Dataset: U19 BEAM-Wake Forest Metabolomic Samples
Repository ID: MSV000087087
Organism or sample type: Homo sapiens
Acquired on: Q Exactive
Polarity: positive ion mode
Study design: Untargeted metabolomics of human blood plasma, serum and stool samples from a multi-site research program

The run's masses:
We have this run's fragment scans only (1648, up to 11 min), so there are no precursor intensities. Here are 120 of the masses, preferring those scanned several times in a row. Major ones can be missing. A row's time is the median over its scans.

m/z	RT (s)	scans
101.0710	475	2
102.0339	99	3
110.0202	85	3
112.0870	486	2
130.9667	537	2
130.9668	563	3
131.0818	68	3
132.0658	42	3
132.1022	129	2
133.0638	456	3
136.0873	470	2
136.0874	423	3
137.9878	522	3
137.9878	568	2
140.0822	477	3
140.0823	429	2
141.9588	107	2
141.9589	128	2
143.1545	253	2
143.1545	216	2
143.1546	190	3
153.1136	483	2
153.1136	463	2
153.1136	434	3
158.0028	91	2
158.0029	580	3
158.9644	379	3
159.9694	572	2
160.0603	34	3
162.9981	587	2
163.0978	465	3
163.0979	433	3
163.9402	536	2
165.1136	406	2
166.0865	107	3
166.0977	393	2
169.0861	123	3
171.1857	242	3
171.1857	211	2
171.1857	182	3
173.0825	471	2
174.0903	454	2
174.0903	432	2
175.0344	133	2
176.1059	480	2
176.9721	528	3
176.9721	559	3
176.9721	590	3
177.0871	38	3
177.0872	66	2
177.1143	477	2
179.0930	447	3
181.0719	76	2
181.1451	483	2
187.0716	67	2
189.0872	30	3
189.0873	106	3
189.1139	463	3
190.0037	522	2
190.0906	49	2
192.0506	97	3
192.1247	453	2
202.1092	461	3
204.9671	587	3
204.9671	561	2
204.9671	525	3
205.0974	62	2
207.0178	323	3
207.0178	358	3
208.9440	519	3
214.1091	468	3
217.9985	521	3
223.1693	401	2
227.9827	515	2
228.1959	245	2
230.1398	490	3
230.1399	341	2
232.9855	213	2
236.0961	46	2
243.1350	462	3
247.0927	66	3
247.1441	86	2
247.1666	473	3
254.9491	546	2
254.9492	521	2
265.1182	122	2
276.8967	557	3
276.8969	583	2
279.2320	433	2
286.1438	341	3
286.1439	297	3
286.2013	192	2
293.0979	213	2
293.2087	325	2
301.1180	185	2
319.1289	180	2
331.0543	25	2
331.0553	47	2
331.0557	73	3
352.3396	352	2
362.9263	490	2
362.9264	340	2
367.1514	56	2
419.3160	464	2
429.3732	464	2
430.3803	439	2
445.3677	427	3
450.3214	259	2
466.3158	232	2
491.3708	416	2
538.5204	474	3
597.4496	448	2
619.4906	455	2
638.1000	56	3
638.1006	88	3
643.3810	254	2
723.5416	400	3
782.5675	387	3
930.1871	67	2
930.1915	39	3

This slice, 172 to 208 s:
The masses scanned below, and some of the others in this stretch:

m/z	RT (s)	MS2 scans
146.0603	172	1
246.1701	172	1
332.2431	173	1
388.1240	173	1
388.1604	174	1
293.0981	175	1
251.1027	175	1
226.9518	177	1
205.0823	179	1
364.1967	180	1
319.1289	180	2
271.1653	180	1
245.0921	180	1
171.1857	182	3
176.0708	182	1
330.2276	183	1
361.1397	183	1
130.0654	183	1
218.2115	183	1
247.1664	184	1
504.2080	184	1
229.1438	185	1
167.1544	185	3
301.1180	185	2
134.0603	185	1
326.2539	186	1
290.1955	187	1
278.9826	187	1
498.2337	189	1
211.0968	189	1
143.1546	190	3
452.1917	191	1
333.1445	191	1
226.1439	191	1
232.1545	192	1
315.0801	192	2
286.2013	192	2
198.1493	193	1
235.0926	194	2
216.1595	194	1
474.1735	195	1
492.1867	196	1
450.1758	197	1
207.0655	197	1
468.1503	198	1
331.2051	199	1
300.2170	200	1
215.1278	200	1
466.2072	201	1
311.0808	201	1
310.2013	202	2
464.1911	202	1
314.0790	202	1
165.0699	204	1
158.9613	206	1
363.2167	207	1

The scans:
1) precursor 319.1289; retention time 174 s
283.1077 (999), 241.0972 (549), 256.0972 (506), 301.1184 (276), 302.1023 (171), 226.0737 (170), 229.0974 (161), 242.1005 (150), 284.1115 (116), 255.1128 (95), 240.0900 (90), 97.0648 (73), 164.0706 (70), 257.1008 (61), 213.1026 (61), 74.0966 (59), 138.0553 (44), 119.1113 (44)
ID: Likely formula C16H18N2O5 ([M+H]+, ion C16H19N2O5+). Estimated probability 0.98.
Peak formulas, by exact mass: 74.0966: C4H12N+ | 97.0648: C6H9O+ | 138.0553: C7H8NO2+ | 164.0706: C9H10NO2+ | 213.1026: C13H13N2O+ | 226.0737: C13H10N2O2+• | 229.0974: C13H13N2O2+ (C3H6O3 lost) | 241.0972: C14H13N2O2+ (C2H6O3 lost) | 255.1128: C15H15N2O2+ (CH2O2 + H2O lost) | 256.0972: C15H14NO3+ (CH5NO2 lost) | 283.1077: C16H15N2O3+ (2 H2O lost) | 301.1184: C16H17N2O4+ (H2O lost) | 302.1023: C16H16NO5+ (NH3 lost)
Candidates for C16H18N2O5 [M+H]+, with the chance of each: C=CC1=C(C)C(=O)NC1(O)C=C1NC(=O)C(CCC(=O)O)=C1C 0.19 | C=CC1=C(C)C(=O)NC1=CC1(O)NC(=O)C(CCC(=O)O)=C1C 0.08 | C=CC1=C(C)C(O)(C=C2NC(=O)C(CCC(=O)O)=C2C)NC1=O 0.06 | other 0.67

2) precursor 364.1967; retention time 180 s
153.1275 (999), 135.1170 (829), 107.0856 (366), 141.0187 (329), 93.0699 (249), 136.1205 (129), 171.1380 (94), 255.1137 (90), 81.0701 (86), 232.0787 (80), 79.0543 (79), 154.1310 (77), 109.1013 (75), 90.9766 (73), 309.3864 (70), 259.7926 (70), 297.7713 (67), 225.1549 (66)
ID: Likely formula C16H26O8 ([M+NH4]+, ion C16H30NO8+). Estimated probability 0.95.
Peak formulas, by exact mass: 79.0543: C6H7+ | 81.0701: C6H9+ | 93.0699: C7H9+ | 107.0856: C8H11+ | 109.1013: C8H13+ | 135.1170: C10H15+ | 141.0187: C6H5O4+ | 153.1275: C10H17O+ | 171.1380: C10H19O2+

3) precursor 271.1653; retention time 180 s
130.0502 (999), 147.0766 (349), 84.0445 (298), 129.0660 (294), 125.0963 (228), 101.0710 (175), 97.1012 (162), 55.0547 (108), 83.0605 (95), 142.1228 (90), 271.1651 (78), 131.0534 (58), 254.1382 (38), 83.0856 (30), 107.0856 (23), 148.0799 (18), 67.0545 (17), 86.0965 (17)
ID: Likely formula C13H22N2O4 ([M+H]+, ion C13H23N2O4+). Estimated probability 0.92. Class: Carboxylic acids and derivatives.
Peak formulas, by exact mass: 55.0547: C4H7+ | 83.0605: C4H7N2+ | 84.0445: C4H6NO+ | 97.1012: C7H13+ | 101.0710: C4H9N2O+ | 125.0963: C8H13O+ | 129.0660: C5H9N2O2+ | 130.0502: C5H8NO3+ | 142.1228: C8H16NO+ | 147.0766: C5H11N2O3+ | 271.1651: C13H23N2O4+ precursor

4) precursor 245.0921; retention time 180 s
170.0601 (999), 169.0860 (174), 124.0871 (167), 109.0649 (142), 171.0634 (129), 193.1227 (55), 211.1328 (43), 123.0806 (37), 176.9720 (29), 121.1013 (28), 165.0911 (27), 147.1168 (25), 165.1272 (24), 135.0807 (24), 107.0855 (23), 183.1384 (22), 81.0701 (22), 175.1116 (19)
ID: Likely formula C13H12N2O3 ([M+H]+, ion C13H13N2O3+). Estimated probability 0.97. Class: Carboxylic acids and derivatives.
Peak formulas, by exact mass: 109.0649: C7H9O+ | 170.0601: C11H8NO+ (C2H5NO2 lost)
Candidates for C13H12N2O3 [M+H]+, with the chance of each: Indolyl-3-acryloylglycine, O=C(O)CNC(=O)C=Cc1c[nH]c2ccccc12 0.18 | 2-[3-(1H-indol-2-yl)prop-2-enoylamino]acetic acid, O=C(O)CNC(=O)C=Cc1cc2ccccc2[nH]1 0.17 | other 0.65

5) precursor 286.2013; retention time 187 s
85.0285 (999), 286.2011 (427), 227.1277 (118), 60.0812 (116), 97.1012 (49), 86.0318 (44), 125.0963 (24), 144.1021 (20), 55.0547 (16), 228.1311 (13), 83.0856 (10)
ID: The ion is C15H28NO4+. Estimated probability 1.00.
Peak formulas, by exact mass: 60.0812: C3H10N+ | 85.0285: C4H5O2+ | 97.1012: C7H13+ | 227.1277: C12H19O4+ (C3H9N lost) | 286.2011: C15H28NO4+ precursor

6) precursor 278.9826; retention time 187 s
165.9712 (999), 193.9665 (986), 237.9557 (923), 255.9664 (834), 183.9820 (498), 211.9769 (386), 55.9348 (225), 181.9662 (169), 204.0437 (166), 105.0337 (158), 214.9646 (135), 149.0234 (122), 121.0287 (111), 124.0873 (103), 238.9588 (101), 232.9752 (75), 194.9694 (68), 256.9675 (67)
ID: Reads as inorganic or metal-containing ion. Estimated probability 0.80.

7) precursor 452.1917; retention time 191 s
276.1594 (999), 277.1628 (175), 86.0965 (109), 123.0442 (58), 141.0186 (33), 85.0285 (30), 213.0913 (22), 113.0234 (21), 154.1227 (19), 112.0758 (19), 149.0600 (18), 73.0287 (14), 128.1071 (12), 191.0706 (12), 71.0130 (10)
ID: Likely formula C22H29NO9 ([M+H]+, ion C22H30NO9+). Estimated probability 0.72. Class: Organooxygen compounds.
Peak formulas, by exact mass: 86.0965: C5H12N+ | 123.0442: C7H7O2+ | 276.1594: C16H22NO3+

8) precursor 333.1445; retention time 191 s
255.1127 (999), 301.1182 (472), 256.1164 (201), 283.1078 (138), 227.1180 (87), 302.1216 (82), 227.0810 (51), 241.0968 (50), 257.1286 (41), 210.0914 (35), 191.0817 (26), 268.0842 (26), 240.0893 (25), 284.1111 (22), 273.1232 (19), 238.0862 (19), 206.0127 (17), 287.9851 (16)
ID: Likely formula C17H20N2O5 ([M+H]+, ion C17H21N2O5+). Estimated probability 0.99.
Peak formulas, by exact mass: 227.0810: C13H11N2O2+ | 227.1180: C14H15N2O+ | 241.0968: C14H13N2O2+ (C3H8O3 lost) | 255.1127: C15H15N2O2+ (C2H6O3 lost) | 257.1286: C15H17N2O2+ (C2H4O3 lost) | 283.1078: C16H15N2O3+ | 301.1182: C16H17N2O4+ (CH4O lost)

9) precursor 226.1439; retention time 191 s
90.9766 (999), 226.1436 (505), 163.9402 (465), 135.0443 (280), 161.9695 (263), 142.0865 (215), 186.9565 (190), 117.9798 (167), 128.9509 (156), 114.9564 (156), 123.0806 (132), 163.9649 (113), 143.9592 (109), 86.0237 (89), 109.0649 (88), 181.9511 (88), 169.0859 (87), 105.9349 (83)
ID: The ion is C12H20NO3+. A better scan would help confirm this. Some main peaks are unassigned, so the spectrum may be mixed.

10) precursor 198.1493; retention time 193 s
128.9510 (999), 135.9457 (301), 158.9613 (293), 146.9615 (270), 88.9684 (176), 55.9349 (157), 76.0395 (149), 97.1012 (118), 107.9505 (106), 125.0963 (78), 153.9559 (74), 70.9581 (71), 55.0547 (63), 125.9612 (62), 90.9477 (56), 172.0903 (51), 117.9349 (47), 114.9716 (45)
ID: Ion formula probably C11H20NO2+. This ion alone may not settle the call. Some main peaks are unassigned, so the spectrum may be mixed.

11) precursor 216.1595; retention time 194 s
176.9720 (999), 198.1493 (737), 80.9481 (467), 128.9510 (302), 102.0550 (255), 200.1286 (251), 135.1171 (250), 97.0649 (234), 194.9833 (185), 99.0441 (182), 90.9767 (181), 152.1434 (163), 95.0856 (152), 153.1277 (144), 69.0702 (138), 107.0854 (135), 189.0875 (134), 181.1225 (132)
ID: The ion is C11H22NO3+. Estimated probability 0.92.
Peak formulas, by exact mass: 69.0702: C5H9+ | 95.0856: C7H11+ | 97.0649: C6H9O+ | 99.0441: C5H7O2+ | 102.0550: C4H8NO2+ | 107.0854: C8H11+ | 135.1171: C10H15+ | 152.1434: C10H18N+ (CH2O2 + H2O lost) | 153.1277: C10H17O+ (CH5NO2 lost) | 181.1225: C11H17O2+ (H2O + NH3 lost) | 198.1493: C11H20NO2+ (H2O lost) | 200.1286: C10H18NO3+ (CH4 lost)

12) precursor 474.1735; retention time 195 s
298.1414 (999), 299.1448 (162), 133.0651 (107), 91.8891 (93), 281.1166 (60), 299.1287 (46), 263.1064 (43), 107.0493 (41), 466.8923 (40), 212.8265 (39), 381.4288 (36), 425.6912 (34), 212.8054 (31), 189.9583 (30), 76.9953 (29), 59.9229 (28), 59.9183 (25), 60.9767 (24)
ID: Appears at about the same time as scan 7, and the two masses fit one molecule, C22H29NO9, as [M+H]+ there and [M+Na]+ here. So this ion is probably C22H29NNaO9+.
Peak formulas, by exact mass: 107.0493: C7H7O+ | 133.0651: C9H9O+ | 281.1166: C18H17O3+ | 298.1414: C16H21NNaO3+ | 299.1287: C18H19O4+

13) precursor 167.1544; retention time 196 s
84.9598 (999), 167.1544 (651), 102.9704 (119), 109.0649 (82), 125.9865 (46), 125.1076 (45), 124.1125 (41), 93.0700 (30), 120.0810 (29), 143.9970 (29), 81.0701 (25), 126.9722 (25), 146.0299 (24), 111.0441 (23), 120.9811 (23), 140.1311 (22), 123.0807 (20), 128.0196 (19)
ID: Ion formula probably C10H19N2+. The call may need more than this one scan. Some main peaks are unassigned, so the spectrum may be mixed.

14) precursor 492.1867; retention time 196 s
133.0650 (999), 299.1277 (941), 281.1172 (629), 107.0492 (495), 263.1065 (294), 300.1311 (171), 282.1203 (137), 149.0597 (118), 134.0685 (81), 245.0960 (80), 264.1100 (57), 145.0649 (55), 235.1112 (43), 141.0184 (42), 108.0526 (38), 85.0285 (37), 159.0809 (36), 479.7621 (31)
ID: Tentatively Enterolactone 3''-glucuronide, O=C1OCC(Cc2cccc(OC3OC(C(=O)O)C(O)C(O)C3O)c2)C1Cc1cccc(O)c1 or a related isomer (C24H26O10, [M+NH4]+). Estimated probability 0.52.
Peak formulas, by exact mass: 107.0492: C7H7O+ | 133.0650: C9H9O+ | 141.0184: C6H5O4+ | 145.0649: C10H9O+ | 149.0597: C9H9O2+ | 235.1112: C17H15O+ | 245.0960: C18H13O+ | 263.1065: C18H15O2+ | 281.1172: C18H17O3+ | 299.1277: C18H19O4+
Candidates for C24H26O10 [M+NH4]+, with the chance of each: Enterolactone 3''-glucuronide, O=C1OCC(Cc2cccc(OC3OC(C(=O)O)C(O)C(O)C3O)c2)C1Cc1cccc(O)c1 0.26 | Enterolactone 3'-glucuronide, O=C1OCC(Cc2cccc(O)c2)C1Cc1cccc(OC2OC(C(=O)O)C(O)C(O)C2O)c1 0.24 | other 0.50

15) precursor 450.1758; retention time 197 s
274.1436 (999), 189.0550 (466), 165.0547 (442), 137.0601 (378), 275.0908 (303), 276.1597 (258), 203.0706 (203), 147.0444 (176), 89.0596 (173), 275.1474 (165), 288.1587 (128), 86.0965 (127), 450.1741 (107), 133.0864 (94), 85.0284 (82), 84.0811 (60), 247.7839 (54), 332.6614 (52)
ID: Ion formula probably C22H28NO9+. Estimated probability 0.72.
Peak formulas, by exact mass: 84.0811: C5H10N+ | 85.0284: C4H5O2+ | 86.0965: C5H12N+ | 89.0596: C4H9O2+ | 133.0864: C6H13O3+ | 137.0601: C8H9O2+ | 147.0444: C9H7O2+ | 165.0547: C9H9O3+ | 189.0550: C11H9O3+ | 203.0706: C12H11O3+ | 274.1436: C16H20NO3+ | 275.0908: C15H15O5+ | 276.1597: C16H22NO3+ | 450.1741: C22H28NO9+ precursor
Candidates for C22H27NO9 [M+H]+, with the chance of each: CN1CCC23C=CC(O)CC2Oc2c(OC4OC(C(=O)O)C(O)C(O)C4O)ccc(c23)C1 0.08 | O=C(O)C1OC(Oc2ccc3c4c2OC2C(O)CCC5C(C3)NCCC452)C(O)C(O)C1O 0.06 | O=C(O)C1OC(Oc2cc(C=CC=CC(=O)N3CCCCC3)ccc2O)C(O)C(O)C1O 0.04 | other 0.82

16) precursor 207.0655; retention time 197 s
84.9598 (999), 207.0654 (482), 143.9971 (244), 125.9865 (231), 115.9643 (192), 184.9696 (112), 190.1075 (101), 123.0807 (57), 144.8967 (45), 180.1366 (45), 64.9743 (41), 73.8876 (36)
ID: Reads as calcium adduct ion (CaC5H15N2O4+). Estimated probability 0.69.

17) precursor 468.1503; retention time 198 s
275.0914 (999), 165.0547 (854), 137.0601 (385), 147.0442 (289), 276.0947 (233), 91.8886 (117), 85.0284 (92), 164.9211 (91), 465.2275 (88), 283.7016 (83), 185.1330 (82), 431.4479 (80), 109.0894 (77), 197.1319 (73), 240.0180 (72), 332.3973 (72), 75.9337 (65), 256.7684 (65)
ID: Likely formula C21H22O11 ([M+NH4]+, ion C21H26NO11+). Estimated probability 0.93.
Peak formulas, by exact mass: 85.0284: C4H5O2+ | 137.0601: C8H9O2+ | 147.0442: C9H7O2+ | 165.0547: C9H9O3+ | 185.1330: C14H17+ | 197.1319: C15H17+ | 275.0914: C15H15O5+

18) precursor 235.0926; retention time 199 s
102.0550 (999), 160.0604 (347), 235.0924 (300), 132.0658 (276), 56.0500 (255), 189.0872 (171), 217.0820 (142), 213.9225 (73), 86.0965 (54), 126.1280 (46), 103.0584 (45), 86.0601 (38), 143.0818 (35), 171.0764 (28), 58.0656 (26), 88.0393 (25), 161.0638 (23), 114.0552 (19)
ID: Likely Ethylenediaminetriacetic acid, O=C(O)CNCCN(CC(=O)O)CC(=O)O (C8H14N2O6, [M+H]+). Estimated probability 0.71. Class: Carboxylic acids and derivatives.
Peak formulas, by exact mass: 56.0500: C3H6N+ | 86.0965: C5H12N+ | 102.0550: C4H8NO2+ (*CCNCC(=O)O) | 132.0658: C5H10NO3+ | 160.0604: C6H10NO4+ (*CCN(CC(=O)O)CC(=O)O) | 189.0872: C7H13N2O4+ (CH2O2 lost) | 217.0820: C8H13N2O5+ (H2O lost) | 235.0924: C8H15N2O6+ precursor
Candidates for C8H14N2O6 [M+H]+, with the chance of each: Ethylenediaminetriacetic acid, O=C(O)CNCCN(CC(=O)O)CC(=O)O 0.71 | other 0.29

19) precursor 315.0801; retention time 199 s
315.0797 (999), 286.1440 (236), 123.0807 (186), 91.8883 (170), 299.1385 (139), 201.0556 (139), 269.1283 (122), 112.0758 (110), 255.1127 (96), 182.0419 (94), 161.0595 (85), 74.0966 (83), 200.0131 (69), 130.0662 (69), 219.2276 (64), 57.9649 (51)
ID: The ion is C10H16N2NaO8+. This ion alone may not settle the call.

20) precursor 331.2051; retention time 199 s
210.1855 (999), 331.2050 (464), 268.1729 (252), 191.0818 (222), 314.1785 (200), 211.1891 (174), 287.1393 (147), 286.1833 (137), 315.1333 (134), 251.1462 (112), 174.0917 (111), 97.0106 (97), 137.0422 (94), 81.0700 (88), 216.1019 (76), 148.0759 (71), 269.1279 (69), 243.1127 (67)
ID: The ion is C16H31N2O3S+. A better scan would help confirm this. Estimated probability 0.92.
Peak formulas, by exact mass: 81.0700: C6H9+ | 97.0106: C5H5S+ | 137.0422: C8H9S+ | 148.0759: C9H10NO+ | 174.0917: C11H12NO+ | 210.1855: C13H24NO+ | 251.1462: C15H23OS+ | 268.1729: C15H26NOS+ (CH5NO2 lost) | 286.1833: C15H28NO2S+ (CH3NO lost) | 314.1785: C16H28NO3S+ (NH3 lost) | 331.2050: C16H31N2O3S+ precursor

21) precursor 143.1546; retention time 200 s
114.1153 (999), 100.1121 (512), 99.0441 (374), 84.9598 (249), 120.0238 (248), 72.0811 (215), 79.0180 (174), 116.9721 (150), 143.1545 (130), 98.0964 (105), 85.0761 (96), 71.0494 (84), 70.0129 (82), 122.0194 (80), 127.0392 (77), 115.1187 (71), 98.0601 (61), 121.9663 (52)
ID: Likely formula C8H18N2 ([M+H]+, ion C8H19N2+). Estimated probability 0.85.
Peak formulas, by exact mass: 72.0811: C4H10N+ (C4H9N lost) | 85.0761: C4H9N2+ (C4H10 lost) | 98.0964: C6H12N+ (C2H7N lost) | 100.1121: C6H14N+ (C2H5N lost) | 143.1545: C8H19N2+ precursor

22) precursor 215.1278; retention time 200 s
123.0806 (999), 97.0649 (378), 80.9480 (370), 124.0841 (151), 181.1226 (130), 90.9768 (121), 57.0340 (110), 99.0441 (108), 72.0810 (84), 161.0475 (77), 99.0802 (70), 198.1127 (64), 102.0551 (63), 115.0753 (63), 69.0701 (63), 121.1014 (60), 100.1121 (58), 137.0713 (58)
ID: Likely formula C11H18O4 ([M+H]+, ion C11H19O4+). Estimated probability 0.81.
Peak formulas, by exact mass: 57.0340: C3H5O+ | 69.0701: C5H9+ | 97.0649: C6H9O+ | 99.0441: C5H7O2+ | 99.0802: C6H11O+ | 115.0753: C6H11O2+ | 121.1014: C9H13+ (C2H6O4 lost) | 123.0806: C8H11O+ (C3H8O3 lost)
Candidates for C11H18O4 [M+H]+, with the chance of each: COC1OC2(C)CC3CCCCC31OO2 0.13 | other 0.87

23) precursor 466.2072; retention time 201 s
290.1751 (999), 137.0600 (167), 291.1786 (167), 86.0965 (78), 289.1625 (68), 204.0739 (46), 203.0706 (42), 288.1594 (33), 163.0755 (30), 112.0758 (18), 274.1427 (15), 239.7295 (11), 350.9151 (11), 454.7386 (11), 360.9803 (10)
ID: Likely formula C23H31NO9 ([M+H]+, ion C23H32NO9+). Estimated probability 0.94. Class: Organooxygen compounds.
Peak formulas, by exact mass: 86.0965: C5H12N+ | 137.0600: C8H9O2+ | 203.0706: C12H11O3+ | 290.1751: C17H24NO3+
Candidates for C23H31NO9 [M+H]+, with the chance of each: COc1cc(CCC=CC(=O)N2CCCCC2)ccc1OC1OC(C(=O)O)C(O)C(O)C1O (in silico) 0.19 | other 0.81

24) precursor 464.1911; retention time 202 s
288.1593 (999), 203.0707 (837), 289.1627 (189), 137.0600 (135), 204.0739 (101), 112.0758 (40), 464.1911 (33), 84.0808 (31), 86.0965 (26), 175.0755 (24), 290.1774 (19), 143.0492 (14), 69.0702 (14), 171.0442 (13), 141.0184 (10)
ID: Likely formula C23H29NO9 ([M+H]+, ion C23H30NO9+). Estimated probability 0.98.
Peak formulas, by exact mass: 112.0758: C6H10NO+ | 137.0600: C8H9O2+ | 203.0707: C12H11O3+ | 288.1593: C17H22NO3+ | 464.1911: C23H30NO9+ precursor
Candidates for C23H29NO9 [M+H]+, with the chance of each: COc1cc(C=CC=CC(=O)N2CCCCC2)ccc1OC1OC(C(=O)O)C(O)C(O)C1O (in silico) 0.21 | COc1ccc(C=CC=CC(=O)N2CCCCC2)cc1OC1OC(C(=O)O)C(O)C(O)C1O (in silico) 0.03 | other 0.76

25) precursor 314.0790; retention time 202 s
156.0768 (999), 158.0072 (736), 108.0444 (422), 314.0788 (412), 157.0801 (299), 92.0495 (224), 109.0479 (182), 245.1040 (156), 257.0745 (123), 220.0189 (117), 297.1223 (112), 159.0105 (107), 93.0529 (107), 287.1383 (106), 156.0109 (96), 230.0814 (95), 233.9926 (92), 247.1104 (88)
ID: Fragments with one fitting formula: 156.0768 C6H10N3O2+, 108.0444 C6H6NO+, 92.0495 C6H6N+.

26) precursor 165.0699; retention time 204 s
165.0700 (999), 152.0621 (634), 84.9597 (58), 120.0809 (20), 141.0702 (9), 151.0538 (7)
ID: The ion is C13H9+. Estimated probability 0.96.
Peak formulas, by exact mass: 152.0621: C12H8+• | 165.0700: C13H9+ precursor

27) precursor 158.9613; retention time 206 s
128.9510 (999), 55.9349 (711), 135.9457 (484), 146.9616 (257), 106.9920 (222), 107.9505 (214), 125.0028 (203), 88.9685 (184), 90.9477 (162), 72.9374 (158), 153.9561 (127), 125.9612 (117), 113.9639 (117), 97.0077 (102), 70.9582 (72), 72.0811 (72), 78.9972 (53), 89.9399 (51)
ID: Reads as salt cluster ion. Estimated probability 0.80.

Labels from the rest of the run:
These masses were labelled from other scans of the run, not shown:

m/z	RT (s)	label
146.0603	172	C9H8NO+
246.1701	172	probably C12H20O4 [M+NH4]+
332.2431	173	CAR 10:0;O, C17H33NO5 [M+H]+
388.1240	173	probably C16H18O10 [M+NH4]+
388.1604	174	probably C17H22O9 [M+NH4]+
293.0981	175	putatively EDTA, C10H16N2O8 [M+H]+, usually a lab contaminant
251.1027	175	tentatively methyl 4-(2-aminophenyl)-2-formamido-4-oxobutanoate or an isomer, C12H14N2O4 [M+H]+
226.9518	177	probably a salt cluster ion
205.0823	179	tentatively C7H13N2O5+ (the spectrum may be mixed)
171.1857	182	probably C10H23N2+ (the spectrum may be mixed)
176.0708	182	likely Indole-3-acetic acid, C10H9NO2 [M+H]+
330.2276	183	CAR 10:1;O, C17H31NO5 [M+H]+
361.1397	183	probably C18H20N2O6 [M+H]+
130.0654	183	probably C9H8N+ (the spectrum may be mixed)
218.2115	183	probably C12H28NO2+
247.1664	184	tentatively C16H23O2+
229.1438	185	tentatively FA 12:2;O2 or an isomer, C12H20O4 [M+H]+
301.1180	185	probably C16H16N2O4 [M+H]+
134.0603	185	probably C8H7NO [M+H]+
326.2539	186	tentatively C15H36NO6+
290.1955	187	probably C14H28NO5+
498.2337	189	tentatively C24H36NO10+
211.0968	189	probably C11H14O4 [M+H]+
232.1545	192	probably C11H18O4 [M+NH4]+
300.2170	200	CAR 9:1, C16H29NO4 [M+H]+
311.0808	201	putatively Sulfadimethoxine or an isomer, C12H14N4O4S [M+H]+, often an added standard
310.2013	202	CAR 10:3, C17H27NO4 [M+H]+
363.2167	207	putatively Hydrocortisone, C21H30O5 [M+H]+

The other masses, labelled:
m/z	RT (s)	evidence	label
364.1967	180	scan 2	probably C16H26O8 [M+NH4]+
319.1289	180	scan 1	probably C16H18N2O5 [M+H]+
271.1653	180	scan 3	probably C13H22N2O4 [M+H]+
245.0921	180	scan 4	probably C13H12N2O3 [M+H]+
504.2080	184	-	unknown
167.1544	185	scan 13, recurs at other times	tentatively C10H19N2+ (the spectrum may be mixed) (perhaps background, or a peak's tail)
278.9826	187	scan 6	probably an inorganic or metal-containing ion
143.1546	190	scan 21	probably C8H18N2 [M+H]+
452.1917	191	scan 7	probably C22H29NO9 [M+H]+
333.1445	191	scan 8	probably C17H20N2O5 [M+H]+
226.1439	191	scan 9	probably C12H20NO3+ (the spectrum may be mixed)
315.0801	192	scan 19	probably C10H16N2NaO8+
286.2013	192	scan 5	C15H28NO4+
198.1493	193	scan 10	tentatively C11H20NO2+ (the spectrum may be mixed)
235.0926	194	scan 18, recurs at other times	likely Ethylenediaminetriacetic acid, C8H14N2O6 [M+H]+ (perhaps background, or a peak's tail)
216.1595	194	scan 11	C11H22NO3+
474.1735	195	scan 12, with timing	probably [M+Na]+ of the molecule that gives 452.1917 (C22H29NO9)
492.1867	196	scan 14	tentatively Enterolactone 3''-glucuronide or an isomer, C24H26O10 [M+NH4]+
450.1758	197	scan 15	tentatively C22H28NO9+
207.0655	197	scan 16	probably a calcium adduct ion
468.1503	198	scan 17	probably C21H22O11 [M+NH4]+
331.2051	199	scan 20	probably C16H31N2O3S+
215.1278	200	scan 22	probably C11H18O4 [M+H]+
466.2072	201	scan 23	probably C23H31NO9 [M+H]+
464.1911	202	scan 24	probably C23H29NO9 [M+H]+
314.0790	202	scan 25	unknown
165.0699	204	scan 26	C13H9+
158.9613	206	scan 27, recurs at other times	probably a salt cluster ion (perhaps background, or a peak's tail)

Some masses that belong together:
- At 191 s, 2 masses probably come from one molecule, C22H29NO9: 452.1917 [M+H]+ and 474.1735 [M+Na]+.